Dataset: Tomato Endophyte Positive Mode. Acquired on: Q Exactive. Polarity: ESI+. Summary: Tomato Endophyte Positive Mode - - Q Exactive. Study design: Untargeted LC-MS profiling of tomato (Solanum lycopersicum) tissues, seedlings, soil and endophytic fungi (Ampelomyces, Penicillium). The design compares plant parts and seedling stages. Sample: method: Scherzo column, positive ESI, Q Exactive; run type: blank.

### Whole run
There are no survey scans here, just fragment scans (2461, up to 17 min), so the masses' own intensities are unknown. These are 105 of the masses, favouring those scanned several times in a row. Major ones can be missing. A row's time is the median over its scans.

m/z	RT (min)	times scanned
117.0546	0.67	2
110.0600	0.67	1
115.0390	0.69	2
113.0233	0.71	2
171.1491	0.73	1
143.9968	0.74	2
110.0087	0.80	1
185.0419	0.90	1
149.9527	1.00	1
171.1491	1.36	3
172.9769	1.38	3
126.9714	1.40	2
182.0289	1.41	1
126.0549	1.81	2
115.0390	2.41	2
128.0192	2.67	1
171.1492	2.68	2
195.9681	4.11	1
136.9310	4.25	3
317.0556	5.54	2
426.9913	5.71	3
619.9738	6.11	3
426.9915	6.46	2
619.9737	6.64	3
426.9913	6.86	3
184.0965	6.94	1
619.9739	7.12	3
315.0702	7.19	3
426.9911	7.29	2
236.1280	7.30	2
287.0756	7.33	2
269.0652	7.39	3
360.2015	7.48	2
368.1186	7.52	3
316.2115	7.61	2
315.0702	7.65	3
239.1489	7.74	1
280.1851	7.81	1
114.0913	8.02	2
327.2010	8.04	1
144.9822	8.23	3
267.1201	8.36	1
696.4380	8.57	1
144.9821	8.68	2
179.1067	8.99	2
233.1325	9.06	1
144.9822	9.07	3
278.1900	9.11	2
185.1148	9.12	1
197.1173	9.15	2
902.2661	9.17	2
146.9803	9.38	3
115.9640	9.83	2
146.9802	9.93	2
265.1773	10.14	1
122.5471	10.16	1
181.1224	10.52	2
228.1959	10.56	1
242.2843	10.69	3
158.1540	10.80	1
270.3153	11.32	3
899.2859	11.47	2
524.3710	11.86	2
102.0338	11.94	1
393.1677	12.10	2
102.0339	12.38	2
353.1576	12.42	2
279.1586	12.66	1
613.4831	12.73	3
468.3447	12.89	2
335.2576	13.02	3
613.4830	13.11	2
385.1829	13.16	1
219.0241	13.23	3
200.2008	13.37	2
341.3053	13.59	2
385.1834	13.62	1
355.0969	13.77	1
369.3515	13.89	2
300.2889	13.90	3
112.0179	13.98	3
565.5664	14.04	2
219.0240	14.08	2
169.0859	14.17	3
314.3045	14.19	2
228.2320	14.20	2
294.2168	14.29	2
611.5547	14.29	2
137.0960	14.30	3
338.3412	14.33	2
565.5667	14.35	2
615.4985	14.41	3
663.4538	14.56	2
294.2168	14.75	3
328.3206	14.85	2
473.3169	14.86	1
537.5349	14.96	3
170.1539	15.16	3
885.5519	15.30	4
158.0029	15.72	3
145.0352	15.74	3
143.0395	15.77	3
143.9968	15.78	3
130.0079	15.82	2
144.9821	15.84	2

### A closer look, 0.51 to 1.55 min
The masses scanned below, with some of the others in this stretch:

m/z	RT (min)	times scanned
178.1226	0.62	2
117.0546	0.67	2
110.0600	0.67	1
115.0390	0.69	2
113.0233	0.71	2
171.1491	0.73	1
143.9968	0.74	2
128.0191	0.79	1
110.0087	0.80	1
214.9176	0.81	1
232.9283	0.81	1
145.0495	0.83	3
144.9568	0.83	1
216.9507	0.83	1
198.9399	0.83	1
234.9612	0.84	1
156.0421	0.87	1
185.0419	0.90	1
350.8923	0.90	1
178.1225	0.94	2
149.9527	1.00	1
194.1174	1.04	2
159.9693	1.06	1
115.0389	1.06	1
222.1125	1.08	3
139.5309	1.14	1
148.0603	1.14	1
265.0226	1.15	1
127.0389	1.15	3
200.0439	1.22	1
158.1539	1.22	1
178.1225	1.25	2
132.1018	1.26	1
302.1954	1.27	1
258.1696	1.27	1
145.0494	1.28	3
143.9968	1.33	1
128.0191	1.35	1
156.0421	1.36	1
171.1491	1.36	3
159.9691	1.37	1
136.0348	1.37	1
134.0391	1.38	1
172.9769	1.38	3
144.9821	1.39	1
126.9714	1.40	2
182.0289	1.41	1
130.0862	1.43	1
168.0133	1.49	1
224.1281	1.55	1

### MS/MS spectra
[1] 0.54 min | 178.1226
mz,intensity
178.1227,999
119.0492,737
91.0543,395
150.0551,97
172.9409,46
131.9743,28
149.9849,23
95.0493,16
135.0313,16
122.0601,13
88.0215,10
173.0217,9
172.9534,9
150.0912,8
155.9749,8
Fragments: 119.0492 C8H7O+, 91.0543 C7H7+. The ion is C11H16NO+.
Ranked candidates for C11H16NO [M]+:
[(E)-2-(4-hydroxyphenyl)ethenyl]-trimethylazanium, C[N+](C)(C)C=Cc1ccc(O)cc1, p=0.12
trimethyl(phenacyl)azanium, C[N+](C)(C)CC(=O)c1ccccc1, p=0.10
trimethyl-(4-methylbenzoyl)azanium, Cc1ccc(C(=O)[N+](C)(C)C)cc1, p=0.06
(2-formylphenyl)methyl-trimethylazanium, C[N+](C)(C)Cc1ccccc1C=O, p=0.05
none of these, p=0.67

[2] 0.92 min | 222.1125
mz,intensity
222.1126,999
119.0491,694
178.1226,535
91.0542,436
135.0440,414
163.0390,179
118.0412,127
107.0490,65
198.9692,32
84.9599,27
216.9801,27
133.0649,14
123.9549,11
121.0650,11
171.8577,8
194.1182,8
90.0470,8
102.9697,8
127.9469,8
The ion is C12H16NO3+.

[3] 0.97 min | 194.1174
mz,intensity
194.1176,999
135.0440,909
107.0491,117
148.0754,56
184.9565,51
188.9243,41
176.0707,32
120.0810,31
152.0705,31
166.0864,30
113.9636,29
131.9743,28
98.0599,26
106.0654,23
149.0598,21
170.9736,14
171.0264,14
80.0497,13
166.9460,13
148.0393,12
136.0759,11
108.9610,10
The ion is C11H16NO2+.

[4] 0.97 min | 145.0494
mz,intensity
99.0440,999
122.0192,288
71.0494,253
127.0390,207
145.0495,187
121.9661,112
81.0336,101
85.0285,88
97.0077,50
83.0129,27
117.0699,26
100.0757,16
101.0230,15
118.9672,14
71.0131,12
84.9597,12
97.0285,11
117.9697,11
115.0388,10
The ion is C6H9O4+.

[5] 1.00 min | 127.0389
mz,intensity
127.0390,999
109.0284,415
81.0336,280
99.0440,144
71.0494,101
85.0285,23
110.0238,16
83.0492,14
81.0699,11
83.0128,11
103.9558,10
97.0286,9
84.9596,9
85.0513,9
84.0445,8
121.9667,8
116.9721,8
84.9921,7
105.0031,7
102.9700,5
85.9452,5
Peaks explained: 109.0284 C6H5O2+, 81.0336 C5H5O+. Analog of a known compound (Cc1cc(O)c(C)o1); mass difference +13.9793, +O -H2. Formula C6H6O3, [M+H]+. Probably CH2 oxidized to a carbonyl; the site is not known. The formula is firmer than the structure.

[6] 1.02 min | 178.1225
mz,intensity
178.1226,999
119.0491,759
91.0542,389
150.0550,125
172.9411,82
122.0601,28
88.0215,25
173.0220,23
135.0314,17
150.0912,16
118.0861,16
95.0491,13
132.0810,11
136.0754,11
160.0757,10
The ion is C11H16NO+.
Ranked candidates for C11H16NO [M]+:
[(E)-2-(4-hydroxyphenyl)ethenyl]-trimethylazanium, C[N+](C)(C)C=Cc1ccc(O)cc1, p=0.12
trimethyl(phenacyl)azanium, C[N+](C)(C)CC(=O)c1ccccc1, p=0.10
trimethyl-(4-methylbenzoyl)azanium, Cc1ccc(C(=O)[N+](C)(C)C)cc1, p=0.06
(2-formylphenyl)methyl-trimethylazanium, C[N+](C)(C)Cc1ccccc1C=O, p=0.05
none of these, p=0.67

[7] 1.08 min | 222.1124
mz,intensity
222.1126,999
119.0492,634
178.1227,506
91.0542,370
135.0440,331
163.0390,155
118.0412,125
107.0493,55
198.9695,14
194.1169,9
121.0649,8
Peaks explained: 178.1227 C11H16NO+, 163.0390 C9H7O3+, 135.0440 C8H7O2+, 119.0492 C8H7O+, 107.0493 C7H7O+, 91.0542 C7H7+. The ion is C12H16NO3+.

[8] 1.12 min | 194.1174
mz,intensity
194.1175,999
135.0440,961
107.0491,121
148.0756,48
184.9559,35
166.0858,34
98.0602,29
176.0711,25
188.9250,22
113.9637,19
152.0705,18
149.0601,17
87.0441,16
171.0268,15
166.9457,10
Fragments: 135.0440 C8H7O2+, 107.0491 C7H7O+. The ion is C11H16NO2+.

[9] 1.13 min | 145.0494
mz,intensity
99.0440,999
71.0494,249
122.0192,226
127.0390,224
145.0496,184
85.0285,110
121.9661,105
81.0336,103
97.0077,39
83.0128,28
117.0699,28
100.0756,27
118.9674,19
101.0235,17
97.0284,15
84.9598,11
The ion is C6H9O4+.

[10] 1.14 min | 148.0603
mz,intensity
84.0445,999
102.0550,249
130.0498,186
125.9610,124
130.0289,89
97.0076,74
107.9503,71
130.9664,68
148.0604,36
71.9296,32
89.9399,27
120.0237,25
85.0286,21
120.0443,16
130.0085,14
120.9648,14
Peaks explained: 130.0498 C5H8NO3+, 102.0550 C4H8NO2+, 84.0445 C4H6NO+. [M+H]+, C5H9NO4, NC(CCC(=O)O)C(=O)O, glutamic acid [level 2]. Class: Organic acids and derivatives / Carboxylic acids and derivatives.

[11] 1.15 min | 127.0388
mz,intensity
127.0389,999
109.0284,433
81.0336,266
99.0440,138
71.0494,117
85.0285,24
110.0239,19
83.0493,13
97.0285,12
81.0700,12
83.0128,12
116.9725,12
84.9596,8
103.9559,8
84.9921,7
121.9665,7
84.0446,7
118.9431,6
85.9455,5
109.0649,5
Level 3: related to the [M+H]+ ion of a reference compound, Cc1cc(O)c(C)o1, with +O -H2 (+13.9793 Da). Likely C6H6O3, observed as [M+H]+. Probably CH2 oxidized to a carbonyl; the site is not known. The scaffold is a hypothesis.

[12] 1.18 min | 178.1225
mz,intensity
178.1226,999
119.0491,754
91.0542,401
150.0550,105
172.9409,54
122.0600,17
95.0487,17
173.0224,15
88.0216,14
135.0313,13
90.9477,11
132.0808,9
Fragments: 119.0491 C8H7O+, 91.0542 C7H7+. The ion is C11H16NO+.
Ranked candidates for C11H16NO [M]+:
[(E)-2-(4-hydroxyphenyl)ethenyl]-trimethylazanium, C[N+](C)(C)C=Cc1ccc(O)cc1, p=0.12
trimethyl(phenacyl)azanium, C[N+](C)(C)CC(=O)c1ccccc1, p=0.10
trimethyl-(4-methylbenzoyl)azanium, Cc1ccc(C(=O)[N+](C)(C)C)cc1, p=0.06
(2-formylphenyl)methyl-trimethylazanium, C[N+](C)(C)Cc1ccccc1C=O, p=0.05
none of these, p=0.67

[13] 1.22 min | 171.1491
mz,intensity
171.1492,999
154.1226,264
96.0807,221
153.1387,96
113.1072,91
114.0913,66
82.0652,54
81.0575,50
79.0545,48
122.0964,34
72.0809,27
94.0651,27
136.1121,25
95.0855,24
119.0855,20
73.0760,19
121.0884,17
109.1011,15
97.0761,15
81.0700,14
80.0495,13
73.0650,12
C9H19N2O+; most likely C9H18N2O as [M+H]+. No structure assigned.

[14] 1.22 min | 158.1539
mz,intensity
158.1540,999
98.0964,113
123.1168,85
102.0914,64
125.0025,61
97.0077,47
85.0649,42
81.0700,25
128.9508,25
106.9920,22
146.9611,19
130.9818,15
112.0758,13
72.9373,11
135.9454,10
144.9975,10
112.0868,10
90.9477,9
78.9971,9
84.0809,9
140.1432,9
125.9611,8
Fragments: 123.1168 C9H15+, 102.0914 C5H12NO+, 98.0964 C6H12N+, 85.0649 C5H9O+, 84.0809 C5H10N+, 81.0700 C6H9+. The ion is C9H20NO+.

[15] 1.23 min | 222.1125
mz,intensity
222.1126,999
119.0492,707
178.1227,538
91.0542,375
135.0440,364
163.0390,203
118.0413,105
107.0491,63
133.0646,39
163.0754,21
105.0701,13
The ion is C12H16NO3+.

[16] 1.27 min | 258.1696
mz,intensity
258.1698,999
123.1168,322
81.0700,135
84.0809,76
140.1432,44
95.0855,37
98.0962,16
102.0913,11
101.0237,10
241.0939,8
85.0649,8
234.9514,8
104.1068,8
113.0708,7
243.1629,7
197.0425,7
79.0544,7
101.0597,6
C13H24NO4+; most likely C13H23NO4 as [M+H]+. No structure assigned.
Ranked candidates for C13H23NO4 [M+H]+:
4-oxo-4-(2,2,6,6-tetramethylpiperidin-4-yl)oxybutanoic acid, CC1(C)CC(OC(=O)CCC(=O)O)CC(C)(C)N1, p=0.49
none of these, p=0.51

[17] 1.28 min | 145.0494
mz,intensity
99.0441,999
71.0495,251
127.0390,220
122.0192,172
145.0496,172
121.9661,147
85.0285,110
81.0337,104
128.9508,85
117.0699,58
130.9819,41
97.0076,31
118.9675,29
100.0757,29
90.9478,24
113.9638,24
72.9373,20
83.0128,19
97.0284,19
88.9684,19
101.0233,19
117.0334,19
The ion is C6H9O4+.

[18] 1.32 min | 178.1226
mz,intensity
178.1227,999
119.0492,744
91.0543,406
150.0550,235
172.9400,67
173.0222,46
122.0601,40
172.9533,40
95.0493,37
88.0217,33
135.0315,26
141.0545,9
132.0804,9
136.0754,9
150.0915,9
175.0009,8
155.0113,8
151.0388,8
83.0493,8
Assigned ions: 122.0601 C7H8NO+, 119.0492 C8H7O+, 91.0543 C7H7+. The ion is C11H16NO+.
Ranked candidates for C11H16NO [M]+:
[(E)-2-(4-hydroxyphenyl)ethenyl]-trimethylazanium, C[N+](C)(C)C=Cc1ccc(O)cc1, p=0.12
trimethyl(phenacyl)azanium, C[N+](C)(C)CC(=O)c1ccccc1, p=0.10
trimethyl-(4-methylbenzoyl)azanium, Cc1ccc(C(=O)[N+](C)(C)C)cc1, p=0.06
(2-formylphenyl)methyl-trimethylazanium, C[N+](C)(C)Cc1ccccc1C=O, p=0.05
none of these, p=0.67

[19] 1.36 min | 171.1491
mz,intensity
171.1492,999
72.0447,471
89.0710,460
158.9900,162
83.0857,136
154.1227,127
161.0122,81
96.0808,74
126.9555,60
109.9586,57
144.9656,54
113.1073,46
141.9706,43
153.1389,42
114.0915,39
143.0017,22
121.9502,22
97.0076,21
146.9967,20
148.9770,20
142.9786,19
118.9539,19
C9H19N2O+; most likely C9H18N2O as [M+H]+. No structure assigned.

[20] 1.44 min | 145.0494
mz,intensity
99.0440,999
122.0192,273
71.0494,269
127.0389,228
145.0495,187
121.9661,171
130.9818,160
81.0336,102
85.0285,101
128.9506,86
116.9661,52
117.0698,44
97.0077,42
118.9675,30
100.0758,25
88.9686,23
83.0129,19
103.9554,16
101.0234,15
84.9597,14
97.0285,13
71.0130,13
The ion is C6H9O4+.

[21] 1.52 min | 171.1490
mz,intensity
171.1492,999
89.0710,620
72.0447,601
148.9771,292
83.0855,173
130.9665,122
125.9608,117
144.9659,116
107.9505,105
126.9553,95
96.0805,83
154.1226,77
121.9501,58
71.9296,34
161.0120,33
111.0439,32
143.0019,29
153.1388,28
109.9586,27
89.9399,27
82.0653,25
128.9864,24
C9H19N2O+; most likely C9H18N2O as [M+H]+. No structure assigned.
Ranked candidates for C9H18N2O [M+H]+:
3-Cyclohexyl-1,1-dimethylurea, CN(C)C(=O)NC1CCCCC1, p=0.26
none of these, p=0.74

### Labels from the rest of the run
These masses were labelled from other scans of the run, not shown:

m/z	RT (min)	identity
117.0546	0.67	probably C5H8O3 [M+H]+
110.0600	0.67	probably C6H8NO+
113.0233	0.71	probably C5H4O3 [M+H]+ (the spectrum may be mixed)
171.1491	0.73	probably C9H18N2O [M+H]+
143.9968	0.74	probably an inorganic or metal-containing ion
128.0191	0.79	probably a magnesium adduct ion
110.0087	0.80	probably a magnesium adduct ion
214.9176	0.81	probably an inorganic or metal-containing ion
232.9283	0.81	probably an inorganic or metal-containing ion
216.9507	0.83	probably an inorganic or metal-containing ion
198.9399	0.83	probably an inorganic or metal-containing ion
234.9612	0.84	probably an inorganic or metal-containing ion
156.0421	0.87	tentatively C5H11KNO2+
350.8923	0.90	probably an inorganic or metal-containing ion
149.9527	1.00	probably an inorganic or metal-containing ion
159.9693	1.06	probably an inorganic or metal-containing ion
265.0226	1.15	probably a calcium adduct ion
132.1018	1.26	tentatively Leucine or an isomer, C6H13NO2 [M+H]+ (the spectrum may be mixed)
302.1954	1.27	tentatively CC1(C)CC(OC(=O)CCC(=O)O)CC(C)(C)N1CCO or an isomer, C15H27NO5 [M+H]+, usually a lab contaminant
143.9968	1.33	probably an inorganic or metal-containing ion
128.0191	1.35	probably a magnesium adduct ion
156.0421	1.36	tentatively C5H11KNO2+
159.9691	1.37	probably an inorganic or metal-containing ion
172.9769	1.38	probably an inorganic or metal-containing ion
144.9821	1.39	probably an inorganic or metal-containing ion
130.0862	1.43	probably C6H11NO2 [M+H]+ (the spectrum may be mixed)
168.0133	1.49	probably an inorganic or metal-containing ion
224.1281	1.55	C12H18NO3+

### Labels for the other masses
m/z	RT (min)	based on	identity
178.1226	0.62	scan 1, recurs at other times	C11H16NO+ (perhaps background, or a peak's tail)
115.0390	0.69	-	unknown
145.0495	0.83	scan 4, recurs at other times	C6H9O4+ (perhaps background, or a peak's tail)
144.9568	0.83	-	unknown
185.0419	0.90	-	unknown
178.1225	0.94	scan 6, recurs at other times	C11H16NO+ (perhaps background, or a peak's tail)
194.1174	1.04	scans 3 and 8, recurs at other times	C11H16NO2+ (perhaps background, or a peak's tail)
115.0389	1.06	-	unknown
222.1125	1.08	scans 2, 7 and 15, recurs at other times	C12H16NO3+ (perhaps background, or a peak's tail)
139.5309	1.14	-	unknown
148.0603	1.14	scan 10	putatively glutamic acid, C5H9NO4 [M+H]+
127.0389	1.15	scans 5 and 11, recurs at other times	probably C6H6O3 [M+H]+ (perhaps background, or a peak's tail)
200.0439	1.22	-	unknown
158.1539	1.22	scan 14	C9H20NO+
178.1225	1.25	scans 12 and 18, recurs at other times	C11H16NO+ (perhaps background, or a peak's tail)
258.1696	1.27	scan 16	probably C13H23NO4 [M+H]+
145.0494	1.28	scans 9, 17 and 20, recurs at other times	C6H9O4+ (perhaps background, or a peak's tail)
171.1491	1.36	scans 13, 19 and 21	probably C9H18N2O [M+H]+
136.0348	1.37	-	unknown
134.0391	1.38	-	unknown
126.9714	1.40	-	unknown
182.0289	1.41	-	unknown